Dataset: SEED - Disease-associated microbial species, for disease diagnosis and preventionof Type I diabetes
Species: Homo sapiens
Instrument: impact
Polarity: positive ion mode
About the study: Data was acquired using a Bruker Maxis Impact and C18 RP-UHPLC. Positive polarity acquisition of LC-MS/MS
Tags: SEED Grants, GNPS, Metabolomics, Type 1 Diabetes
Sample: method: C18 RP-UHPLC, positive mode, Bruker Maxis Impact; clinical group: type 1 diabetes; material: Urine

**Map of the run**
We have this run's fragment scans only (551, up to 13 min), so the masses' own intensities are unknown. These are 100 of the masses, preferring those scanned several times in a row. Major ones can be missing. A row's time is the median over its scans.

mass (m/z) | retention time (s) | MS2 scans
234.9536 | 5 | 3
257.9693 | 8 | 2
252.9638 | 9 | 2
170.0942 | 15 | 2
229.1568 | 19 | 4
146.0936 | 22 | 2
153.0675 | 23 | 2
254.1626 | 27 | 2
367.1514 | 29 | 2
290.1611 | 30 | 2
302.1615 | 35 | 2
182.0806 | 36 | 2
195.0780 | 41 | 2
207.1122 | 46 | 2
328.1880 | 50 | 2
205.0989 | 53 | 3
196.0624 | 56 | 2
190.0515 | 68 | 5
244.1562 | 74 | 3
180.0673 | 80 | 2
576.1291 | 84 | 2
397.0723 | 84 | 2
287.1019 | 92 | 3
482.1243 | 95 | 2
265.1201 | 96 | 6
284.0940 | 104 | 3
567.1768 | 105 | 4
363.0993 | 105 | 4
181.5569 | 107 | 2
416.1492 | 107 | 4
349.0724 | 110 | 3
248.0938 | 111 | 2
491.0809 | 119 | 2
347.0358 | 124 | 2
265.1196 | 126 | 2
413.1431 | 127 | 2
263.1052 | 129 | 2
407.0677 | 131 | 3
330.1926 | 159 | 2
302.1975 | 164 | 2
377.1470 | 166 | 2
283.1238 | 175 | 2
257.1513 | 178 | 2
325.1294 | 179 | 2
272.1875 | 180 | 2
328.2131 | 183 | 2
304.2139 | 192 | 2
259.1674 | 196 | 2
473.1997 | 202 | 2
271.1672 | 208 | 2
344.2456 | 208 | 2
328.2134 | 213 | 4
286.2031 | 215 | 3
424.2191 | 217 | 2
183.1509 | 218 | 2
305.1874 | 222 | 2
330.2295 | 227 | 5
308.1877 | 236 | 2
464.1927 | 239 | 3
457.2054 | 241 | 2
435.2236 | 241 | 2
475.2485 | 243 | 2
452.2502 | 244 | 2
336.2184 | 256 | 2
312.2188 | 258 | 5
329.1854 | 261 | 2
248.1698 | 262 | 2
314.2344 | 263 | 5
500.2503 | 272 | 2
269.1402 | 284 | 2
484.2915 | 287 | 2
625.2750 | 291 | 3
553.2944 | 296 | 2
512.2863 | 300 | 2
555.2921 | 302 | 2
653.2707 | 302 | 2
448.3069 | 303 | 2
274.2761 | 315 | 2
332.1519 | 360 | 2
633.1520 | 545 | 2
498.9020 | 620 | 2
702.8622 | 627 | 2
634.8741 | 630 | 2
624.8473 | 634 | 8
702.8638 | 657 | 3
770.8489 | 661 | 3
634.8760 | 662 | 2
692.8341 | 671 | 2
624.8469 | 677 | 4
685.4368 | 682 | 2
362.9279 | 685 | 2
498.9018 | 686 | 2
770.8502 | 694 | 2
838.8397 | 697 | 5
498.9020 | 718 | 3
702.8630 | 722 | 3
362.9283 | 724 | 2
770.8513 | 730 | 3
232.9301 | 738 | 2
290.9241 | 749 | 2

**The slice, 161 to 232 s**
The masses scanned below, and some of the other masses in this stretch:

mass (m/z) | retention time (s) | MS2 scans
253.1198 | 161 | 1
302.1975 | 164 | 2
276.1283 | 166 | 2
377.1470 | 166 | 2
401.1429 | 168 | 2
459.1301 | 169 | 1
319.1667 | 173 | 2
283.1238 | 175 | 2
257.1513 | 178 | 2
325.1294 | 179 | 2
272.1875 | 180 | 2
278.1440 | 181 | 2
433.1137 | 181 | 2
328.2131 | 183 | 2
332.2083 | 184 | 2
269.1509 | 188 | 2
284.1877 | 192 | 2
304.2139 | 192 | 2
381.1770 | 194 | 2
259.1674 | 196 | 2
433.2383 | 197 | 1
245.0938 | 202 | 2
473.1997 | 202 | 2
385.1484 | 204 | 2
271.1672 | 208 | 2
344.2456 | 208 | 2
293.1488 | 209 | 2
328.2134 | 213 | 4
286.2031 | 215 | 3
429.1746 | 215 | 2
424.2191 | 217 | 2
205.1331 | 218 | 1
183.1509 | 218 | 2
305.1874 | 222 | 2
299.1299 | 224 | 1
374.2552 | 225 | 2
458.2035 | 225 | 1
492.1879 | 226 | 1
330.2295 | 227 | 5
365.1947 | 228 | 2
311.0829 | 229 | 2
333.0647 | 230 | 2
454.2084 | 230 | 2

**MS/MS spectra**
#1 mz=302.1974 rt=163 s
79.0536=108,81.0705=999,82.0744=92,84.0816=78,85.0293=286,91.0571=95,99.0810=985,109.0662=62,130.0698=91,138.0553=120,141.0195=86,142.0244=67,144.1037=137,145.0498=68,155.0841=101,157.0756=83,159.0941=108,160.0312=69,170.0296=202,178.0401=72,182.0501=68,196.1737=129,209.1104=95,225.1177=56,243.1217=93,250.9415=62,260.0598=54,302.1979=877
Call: Best ion formula, uncertain: C15H28NO5+. Estimated probability 0.87.
Annotated peaks: 302.1979 = C15H28NO5+ precursor; 145.0498 = C6H9O4+; 144.1037 = C7H14NO2+; 141.0195 = C6H5O4+; 138.0553 = C7H8NO2+; 109.0662 = C7H9O+; 99.0810 = C6H11O+; 85.0293 = C4H5O2+; 84.0816 = C5H10N+; 81.0705 = C6H9+; 79.0536 = C6H7+

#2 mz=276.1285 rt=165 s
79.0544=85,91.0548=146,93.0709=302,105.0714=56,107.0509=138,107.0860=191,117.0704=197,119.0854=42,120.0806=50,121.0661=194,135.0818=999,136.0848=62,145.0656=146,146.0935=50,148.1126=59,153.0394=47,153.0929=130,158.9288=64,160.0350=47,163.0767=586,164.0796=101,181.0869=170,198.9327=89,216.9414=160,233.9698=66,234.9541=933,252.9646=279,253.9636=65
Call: Low-mass fragments fit 117.0704 C9H9+, 107.0860 C8H11+, 105.0714 C8H9+, 93.0709 C7H9+, 91.0548 C7H7+, 79.0544 C6H7+.

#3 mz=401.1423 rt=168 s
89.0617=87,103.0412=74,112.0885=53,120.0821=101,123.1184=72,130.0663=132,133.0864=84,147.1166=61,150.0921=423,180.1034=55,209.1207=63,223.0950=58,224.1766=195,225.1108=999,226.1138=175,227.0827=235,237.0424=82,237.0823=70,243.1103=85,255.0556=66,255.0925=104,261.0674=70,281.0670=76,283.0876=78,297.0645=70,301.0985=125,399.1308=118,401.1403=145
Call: Mass differences fit C6H8O6 to 225.1108. Low-mass fragments fit 130.0663 C9H8N+, 123.1184 C9H15+, 120.0821 C8H10N+.

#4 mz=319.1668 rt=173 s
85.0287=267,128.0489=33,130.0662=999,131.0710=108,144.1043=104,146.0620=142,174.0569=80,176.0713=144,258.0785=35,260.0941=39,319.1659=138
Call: Tentatively C[N+](C)(C)CC(CC(=O)[O-])OC(=O)Cc1c[nH]c2ccccc12 (C17H22N2O4, [M+H]+). Estimated probability 0.61. Likely class: Indoles and derivatives.
Annotated peaks: 319.1659 = C17H23N2O4+ precursor; 176.0713 = C10H10NO2+; 174.0569 = C10H8NO2+; 146.0620 = C9H8NO+; 130.0662 = C9H8N+; 85.0287 = C4H5O2+
Structure candidates for C17H22N2O4 [M+H]+, most likely first: C[N+](C)(C)CC(CC(=O)[O-])OC(=O)Cc1c[nH]c2ccccc12 0.61; not listed 0.39

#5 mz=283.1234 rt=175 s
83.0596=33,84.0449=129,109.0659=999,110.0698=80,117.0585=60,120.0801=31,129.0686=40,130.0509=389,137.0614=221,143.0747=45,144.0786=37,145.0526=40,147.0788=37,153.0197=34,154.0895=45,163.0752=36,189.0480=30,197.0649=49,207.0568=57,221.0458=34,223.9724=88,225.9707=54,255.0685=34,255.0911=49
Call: Low-mass fragments fit 84.0449 C4H6NO+.

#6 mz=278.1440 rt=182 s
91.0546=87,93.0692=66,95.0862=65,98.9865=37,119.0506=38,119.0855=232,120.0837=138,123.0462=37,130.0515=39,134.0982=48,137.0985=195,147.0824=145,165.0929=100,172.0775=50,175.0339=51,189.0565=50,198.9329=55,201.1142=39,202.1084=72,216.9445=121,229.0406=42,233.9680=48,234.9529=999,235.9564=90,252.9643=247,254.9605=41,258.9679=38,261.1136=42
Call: Best ion formula, uncertain: C12H24NO4S+. This scan alone may not settle the call. Much of the strong signal is not assigned to this ion.

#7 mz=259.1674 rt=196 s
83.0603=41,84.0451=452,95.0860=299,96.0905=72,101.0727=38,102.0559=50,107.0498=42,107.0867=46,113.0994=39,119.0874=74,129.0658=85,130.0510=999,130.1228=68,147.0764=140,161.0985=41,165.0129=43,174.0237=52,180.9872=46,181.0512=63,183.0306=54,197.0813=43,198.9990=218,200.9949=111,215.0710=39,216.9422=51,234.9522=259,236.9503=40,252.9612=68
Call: Likely Gln-C7:0, CCCCCCC(=O)NC(CCC(N)=O)C(=O)O or a close isomer (C12H22N2O4, [M+H]+). Estimated probability 0.87. Likely class: Carboxylic acids and derivatives.
Annotated peaks: 161.0985 = C11H13O+; 147.0764 = C5H11N2O3+; 130.1228 = C7H16NO+; 130.0510 = C5H8NO3+; 129.0658 = C5H9N2O2+; 119.0874 = C9H11+; 107.0867 = C8H11+; 107.0498 = C7H7O+; 102.0559 = C4H8NO2+; 95.0860 = C7H11+; 84.0451 = C4H6NO+; 83.0603 = C4H7N2+
Structure candidates for C12H22N2O4 [M+H]+, most likely first: Gln-C7:0, CCCCCCC(=O)NC(CCC(N)=O)C(=O)O 0.19; 4-methylhexanoylglutamine, CCC(C)CCC(=O)NC(CCC(N)=O)C(=O)O 0.14; CC(C)CCCC(=O)NC(CCC(N)=O)C(=O)O (in silico) 0.05; not listed 0.62

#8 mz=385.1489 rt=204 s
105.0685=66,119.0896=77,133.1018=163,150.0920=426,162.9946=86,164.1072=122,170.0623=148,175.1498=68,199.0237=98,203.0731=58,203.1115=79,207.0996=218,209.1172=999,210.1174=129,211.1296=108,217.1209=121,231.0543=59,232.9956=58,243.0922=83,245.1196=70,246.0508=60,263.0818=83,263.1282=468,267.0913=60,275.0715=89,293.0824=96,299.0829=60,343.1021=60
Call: Best ion formula, uncertain: C16H26NaO9+. This scan alone may not settle the call. Estimated probability 0.79.
Annotated peaks: 343.1021 = C13H20NaO9+; 245.1196 = C15H17O3+; 217.1209 = C12H18NaO2+; 209.1172 = C10H18NaO3+; 207.0996 = C10H16NaO3+; 203.0731 = C12H11O3+; 199.0237 = C6H8NaO6+; 175.1498 = C13H19+; 133.1018 = C10H13+

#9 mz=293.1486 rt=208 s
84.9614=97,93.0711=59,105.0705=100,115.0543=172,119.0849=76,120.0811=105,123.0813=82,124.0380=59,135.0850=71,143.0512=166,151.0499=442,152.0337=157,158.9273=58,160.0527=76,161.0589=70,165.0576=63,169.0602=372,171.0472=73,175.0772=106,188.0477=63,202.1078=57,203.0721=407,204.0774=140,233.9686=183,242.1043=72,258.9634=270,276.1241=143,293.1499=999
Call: Likely the lipid FA 8:1 amide of glutamine (C13H22N2O4, [M+Na]+). Estimated probability 0.78.
Annotated peaks: 293.1499 = C13H22N2NaO4+ precursor; 276.1241 = C13H19NNaO4+; 175.0772 = C11H11O2+; 169.0602 = C5H10N2NaO3+; 161.0589 = C8H10NaO2+; 160.0527 = C10H8O2+•; 152.0337 = C5H7NNaO3+; 151.0499 = C5H8N2NaO2+; 143.0512 = C10H7O+; 124.0380 = C4H7NNaO2+; 123.0813 = C8H11O+; 120.0811 = C8H10N+; 115.0543 = C9H7+; 105.0705 = C8H9+; 93.0711 = C7H9+

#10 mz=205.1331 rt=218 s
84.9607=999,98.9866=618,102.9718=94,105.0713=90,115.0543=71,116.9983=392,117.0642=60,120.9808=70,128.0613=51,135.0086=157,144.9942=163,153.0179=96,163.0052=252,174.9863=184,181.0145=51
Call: Best ion formula, uncertain: C10H18N2NaO+. Another ion of the same compound would help confirm this. Much of the strong signal is not assigned to this ion.

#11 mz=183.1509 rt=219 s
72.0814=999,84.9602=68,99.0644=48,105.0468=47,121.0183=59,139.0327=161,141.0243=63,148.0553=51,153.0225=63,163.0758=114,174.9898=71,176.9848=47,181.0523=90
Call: Best ion formula, uncertain: C10H19N2O+. This scan alone may not settle the call. Estimated probability 0.86.
Annotated peaks: 72.0814 = C4H10N+

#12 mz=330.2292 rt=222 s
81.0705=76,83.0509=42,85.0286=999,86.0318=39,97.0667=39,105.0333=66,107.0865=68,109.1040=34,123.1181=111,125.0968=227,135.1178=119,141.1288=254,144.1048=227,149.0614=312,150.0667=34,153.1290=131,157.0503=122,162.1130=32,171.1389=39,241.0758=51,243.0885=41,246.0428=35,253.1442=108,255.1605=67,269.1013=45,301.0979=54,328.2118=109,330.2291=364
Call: The ion is C17H32NO5+. This scan alone may not settle the call. Estimated probability 0.97.
Annotated peaks: 330.2291 = C17H32NO5+ precursor; 255.1605 = C14H23O4+; 253.1442 = C14H21O4+; 157.0503 = C7H9O4+; 153.1290 = C10H17O+; 149.0614 = C9H9O2+; 141.1288 = C9H17O+; 135.1178 = C10H15+; 125.0968 = C8H13O+; 123.1181 = C9H15+; 107.0865 = C8H11+; 105.0333 = C7H5O+; 85.0286 = C4H5O2+; 83.0509 = C5H7O+; 81.0705 = C6H9+

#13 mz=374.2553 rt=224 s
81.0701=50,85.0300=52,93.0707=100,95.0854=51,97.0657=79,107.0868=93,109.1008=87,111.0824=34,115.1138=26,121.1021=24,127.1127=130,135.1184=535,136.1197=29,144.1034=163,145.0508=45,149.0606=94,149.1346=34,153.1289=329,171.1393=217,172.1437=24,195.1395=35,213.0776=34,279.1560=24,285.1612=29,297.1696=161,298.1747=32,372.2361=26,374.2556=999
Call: Likely formula C19H35NO6 ([M+H]+, ion C19H36NO6+). Estimated probability 0.79.
Annotated peaks: 374.2556 = C19H36NO6+ precursor; 195.1395 = C12H19O2+; 171.1393 = C10H19O2+; 153.1289 = C10H17O+; 149.1346 = C11H17+; 149.0606 = C9H9O2+; 145.0508 = C6H9O4+; 144.1034 = C7H14NO2+; 135.1184 = C10H15+; 127.1127 = C8H15O+; 121.1021 = C9H13+; 115.1138 = C7H15O+; 111.0824 = C7H11O+; 109.1008 = C8H13+; 107.0868 = C8H11+; 97.0657 = C6H9O+; 95.0854 = C7H11+; 93.0707 = C7H9+; 85.0300 = C4H5O2+; 81.0701 = C6H9+
Structure candidates for C19H35NO6 [M+H]+, most likely first: CCCCCC(O)C1CCC(CC(=O)OC(CC(=O)[O-])C[N+](C)(C)C)O1 (in silico) 0.12; not listed 0.88

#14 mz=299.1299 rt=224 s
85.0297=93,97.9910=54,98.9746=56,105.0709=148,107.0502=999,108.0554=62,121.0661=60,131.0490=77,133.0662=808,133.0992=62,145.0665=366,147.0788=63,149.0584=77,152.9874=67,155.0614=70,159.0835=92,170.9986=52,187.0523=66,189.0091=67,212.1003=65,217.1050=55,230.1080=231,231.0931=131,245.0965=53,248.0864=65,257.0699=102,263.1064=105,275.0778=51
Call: Tentatively Enterolactone, O=C1OCC(Cc2cccc(O)c2)C1Cc1cccc(O)c1 or a related isomer (C18H18O4, [M+H]+). This scan alone may not settle the call. Estimated probability 0.52.
Annotated peaks: 245.0965 = C18H13O+; 145.0665 = C10H9O+; 133.0662 = C9H9O+; 131.0490 = C9H7O+; 121.0661 = C8H9O+; 107.0502 = C7H7O+; 105.0709 = C8H9+; 85.0297 = C4H5O2+
Structure candidates for C18H18O4 [M+H]+, most likely first: Enterolactone, O=C1OCC(Cc2cccc(O)c2)C1Cc1cccc(O)c1 0.32; 3,4-bis[(4-hydroxyphenyl)methyl]oxolan-2-one, O=C1OCC(Cc2ccc(O)cc2)C1Cc1ccc(O)cc1 0.08; not listed 0.60

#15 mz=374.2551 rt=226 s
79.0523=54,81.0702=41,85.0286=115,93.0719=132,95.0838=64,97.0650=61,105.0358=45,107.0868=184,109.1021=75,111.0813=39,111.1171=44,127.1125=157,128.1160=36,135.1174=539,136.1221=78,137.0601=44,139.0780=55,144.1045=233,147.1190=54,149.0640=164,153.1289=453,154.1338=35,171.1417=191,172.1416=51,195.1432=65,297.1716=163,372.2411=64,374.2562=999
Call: Best ion formula, uncertain: C19H36NO6+. Estimated probability 0.81.
Annotated peaks: 374.2562 = C19H36NO6+ precursor; 297.1716 = C16H25O5+; 153.1289 = C10H17O+; 147.1190 = C11H15+; 137.0601 = C8H9O2+; 135.1174 = C10H15+; 127.1125 = C8H15O+; 111.1171 = C8H15+; 111.0813 = C7H11O+; 109.1021 = C8H13+; 107.0868 = C8H11+; 97.0650 = C6H9O+; 85.0286 = C4H5O2+; 81.0702 = C6H9+

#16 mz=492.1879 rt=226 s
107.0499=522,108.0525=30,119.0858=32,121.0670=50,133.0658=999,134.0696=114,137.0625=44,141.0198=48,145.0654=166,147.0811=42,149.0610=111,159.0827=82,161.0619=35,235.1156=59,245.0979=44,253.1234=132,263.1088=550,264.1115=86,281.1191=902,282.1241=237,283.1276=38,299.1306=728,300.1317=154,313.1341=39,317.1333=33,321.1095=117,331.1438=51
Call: Tentatively Enterolactone 3''-glucuronide, O=C1OCC(Cc2cccc(OC3OC(C(=O)O)C(O)C(O)C3O)c2)C1Cc1cccc(O)c1 or a related isomer (C24H26O10, [M+NH4]+). Estimated probability 0.51. Likely class: Lignan glycosides.
Annotated peaks: 321.1095 = C12H19NO9+•; 299.1306 = C18H19O4+; 281.1191 = C18H17O3+; 263.1088 = C18H15O2+; 253.1234 = C17H17O2+; 245.0979 = C18H13O+; 159.0827 = C11H11O+; 149.0610 = C9H9O2+; 147.0811 = C10H11O+; 145.0654 = C10H9O+; 141.0198 = C6H5O4+; 133.0658 = C9H9O+; 121.0670 = C8H9O+; 107.0499 = C7H7O+
Structure candidates for C24H26O10 [M+NH4]+, most likely first: Enterolactone 3''-glucuronide, O=C1OCC(Cc2cccc(OC3OC(C(=O)O)C(O)C(O)C3O)c2)C1Cc1cccc(O)c1 0.26; Enterolactone 3'-glucuronide, O=C1OCC(Cc2cccc(O)c2)C1Cc1cccc(OC2OC(C(=O)O)C(O)C(O)C2O)c1 0.24; not listed 0.50

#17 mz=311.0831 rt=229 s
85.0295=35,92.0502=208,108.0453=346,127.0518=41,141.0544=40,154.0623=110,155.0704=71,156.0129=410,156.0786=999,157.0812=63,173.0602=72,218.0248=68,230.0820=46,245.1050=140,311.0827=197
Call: [M+H]+ of C12H14N4O4S, probably Sulfadimethoxine, COc1cc(NS(=O)(=O)c2ccc(N)cc2)nc(OC)n1. Estimated probability 0.79. Likely class: Benzene and substituted derivatives.
Annotated peaks: 311.0827 = C12H15N4O4S+ precursor; 245.1050 = C12H13N4O2+; 218.0248 = C6H8N3O4S+ from *S(=O)(=O)Nc1cc(OC)nc(OC)n1; 156.0786 = C6H10N3O2+ from *Nc1cc(OC)nc(OC)n1; 156.0129 = C6H6NO2S+ from *S(=O)(=O)c1ccc(N)cc1; 154.0623 = C6H8N3O2+ from *Nc1cc(OC)nc(OC)n1; 127.0518 = C5H7N2O2+; 108.0453 = C6H6NO+; 92.0502 = C6H6N+ from *c1ccc(N)cc1
Structure candidates for C12H14N4O4S [M+H]+, most likely first: Sulfadimethoxine, COc1cc(NS(=O)(=O)c2ccc(N)cc2)nc(OC)n1 0.79; sulphamoprine, COc1cc(OC)nc(NS(=O)(=O)c2ccc(N)cc2)n1 0.09; Sulfadoxine, COc1ncnc(NS(=O)(=O)c2ccc(N)cc2)c1OC 0.05; not listed 0.07

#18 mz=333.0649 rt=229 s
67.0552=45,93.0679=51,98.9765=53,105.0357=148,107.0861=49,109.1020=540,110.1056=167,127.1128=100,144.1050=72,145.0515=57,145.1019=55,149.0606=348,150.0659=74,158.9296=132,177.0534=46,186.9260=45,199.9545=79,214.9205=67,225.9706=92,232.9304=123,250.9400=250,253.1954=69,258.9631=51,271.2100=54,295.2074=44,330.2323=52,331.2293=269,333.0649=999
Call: Appears at about the same time as scan 17, and the two masses fit one molecule, C12H14N4O4S, as [M+H]+ there and [M+Na]+ here. From this scan alone: Likely inorganic or metal-containing ion. This scan alone may not settle the call. Estimated probability 0.76.

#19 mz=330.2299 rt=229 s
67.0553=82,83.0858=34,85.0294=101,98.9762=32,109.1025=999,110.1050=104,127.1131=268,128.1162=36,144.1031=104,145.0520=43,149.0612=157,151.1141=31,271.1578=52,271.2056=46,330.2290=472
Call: Likely formula C17H31NO5 ([M+H]+, ion C17H32NO5+). Estimated probability 0.86.
Annotated peaks: 330.2290 = C17H32NO5+ precursor; 271.1578 = C14H23O5+; 149.0612 = C9H9O2+; 144.1031 = C7H14NO2+; 127.1131 = C8H15O+; 109.1025 = C8H13+; 85.0294 = C4H5O2+; 67.0553 = C5H7+

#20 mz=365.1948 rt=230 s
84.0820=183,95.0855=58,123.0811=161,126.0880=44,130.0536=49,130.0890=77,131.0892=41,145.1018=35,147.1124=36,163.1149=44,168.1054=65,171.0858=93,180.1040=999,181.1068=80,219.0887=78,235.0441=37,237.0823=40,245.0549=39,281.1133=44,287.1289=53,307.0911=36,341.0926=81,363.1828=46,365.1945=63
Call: Likely formula C16H32N2O3S2 ([M+H]+, ion C16H33N2O3S2+). This scan alone may not settle the call. Estimated probability 0.72.
Annotated peaks: 365.1945 = C16H33N2O3S2+ precursor; 287.1289 = C13H23N2OS2+; 219.0887 = C10H19OS2+; 180.1040 = C10H14NO2+; 171.0858 = C9H15OS+; 131.0892 = C7H15S+; 123.0811 = C8H11O+; 95.0855 = C7H11+; 84.0820 = C5H10N+
Structure candidates for C16H32N2O3S2 [M+H]+, most likely first: CSCCC(CCCCC(=O)NCCCCC(N)C(=O)O)SC (in silico) 0.13; not listed 0.87

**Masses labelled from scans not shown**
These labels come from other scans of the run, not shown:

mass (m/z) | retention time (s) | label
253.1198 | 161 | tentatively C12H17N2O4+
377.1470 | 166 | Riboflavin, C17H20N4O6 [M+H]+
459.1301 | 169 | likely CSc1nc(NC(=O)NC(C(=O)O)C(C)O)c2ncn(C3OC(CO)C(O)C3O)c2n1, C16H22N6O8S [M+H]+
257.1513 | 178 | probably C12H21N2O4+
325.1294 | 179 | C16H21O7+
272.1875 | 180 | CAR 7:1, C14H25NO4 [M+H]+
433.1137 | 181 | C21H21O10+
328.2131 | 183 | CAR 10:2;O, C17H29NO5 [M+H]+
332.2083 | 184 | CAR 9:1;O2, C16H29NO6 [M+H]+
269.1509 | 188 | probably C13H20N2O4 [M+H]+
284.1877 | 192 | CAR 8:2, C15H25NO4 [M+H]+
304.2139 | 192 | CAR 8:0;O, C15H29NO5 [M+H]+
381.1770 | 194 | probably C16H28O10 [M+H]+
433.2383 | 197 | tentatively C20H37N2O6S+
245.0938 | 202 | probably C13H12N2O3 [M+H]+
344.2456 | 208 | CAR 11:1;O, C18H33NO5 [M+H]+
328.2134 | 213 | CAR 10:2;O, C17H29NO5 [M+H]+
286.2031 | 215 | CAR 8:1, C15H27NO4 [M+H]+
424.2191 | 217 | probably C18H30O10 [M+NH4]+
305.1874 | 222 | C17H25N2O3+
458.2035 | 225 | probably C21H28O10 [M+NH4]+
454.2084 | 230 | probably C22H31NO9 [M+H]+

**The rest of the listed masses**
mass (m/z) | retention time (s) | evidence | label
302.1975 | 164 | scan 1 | tentatively C15H28NO5+
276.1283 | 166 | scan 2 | unlabelled
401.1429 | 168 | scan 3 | unlabelled
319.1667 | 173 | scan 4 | tentatively C[N+](C)(C)CC(CC(=O)[O-])OC(=O)Cc1c[nH]c2ccccc12, C17H22N2O4 [M+H]+
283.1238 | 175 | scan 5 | unlabelled
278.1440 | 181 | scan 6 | tentatively C12H24NO4S+ (the spectrum may be mixed)
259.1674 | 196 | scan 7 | likely Gln-C7:0 or an isomer, C12H22N2O4 [M+H]+
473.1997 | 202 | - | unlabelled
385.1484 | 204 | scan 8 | tentatively C16H26NaO9+
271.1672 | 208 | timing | probably [M+H]+ of the molecule that gives 293.1488 (likely FA 8:1 amide of glutamine)
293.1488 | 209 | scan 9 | likely FA 8:1 amide of glutamine, C13H22N2O4 [M+Na]+
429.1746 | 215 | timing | probably [M+Na]+ of the molecule that gives 424.2191 (C18H30O10)
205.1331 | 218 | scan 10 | tentatively C10H18N2NaO+ (the spectrum may be mixed)
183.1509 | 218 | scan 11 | tentatively C10H19N2O+
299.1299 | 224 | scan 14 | tentatively Enterolactone or an isomer, C18H18O4 [M+H]+
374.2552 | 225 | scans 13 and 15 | probably C19H35NO6 [M+H]+
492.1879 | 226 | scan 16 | tentatively Enterolactone 3''-glucuronide or an isomer, C24H26O10 [M+NH4]+
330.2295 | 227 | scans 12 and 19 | probably C17H31NO5 [M+H]+
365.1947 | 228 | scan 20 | probably C16H32N2O3S2 [M+H]+
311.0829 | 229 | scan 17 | likely Sulfadimethoxine, C12H14N4O4S [M+H]+, often an added standard
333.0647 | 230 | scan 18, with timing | probably [M+Na]+ of the molecule that gives 311.0829 (likely Sulfadimethoxine), often an added standard

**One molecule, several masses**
- At 209 s, 2 masses probably come from one molecule, likely FA 8:1 amide of glutamine (C13H22N2O4): 293.1488 [M+Na]+ and 271.1672 [M+H]+.
- At 217 s, 2 masses probably come from one molecule, C18H30O10: 424.2191 [M+NH4]+ and 429.1746 [M+Na]+.
- At 229 s, 2 masses probably come from one molecule, likely Sulfadimethoxine (C12H14N4O4S), often an added standard: 311.0829 [M+H]+ and 333.0647 [M+Na]+.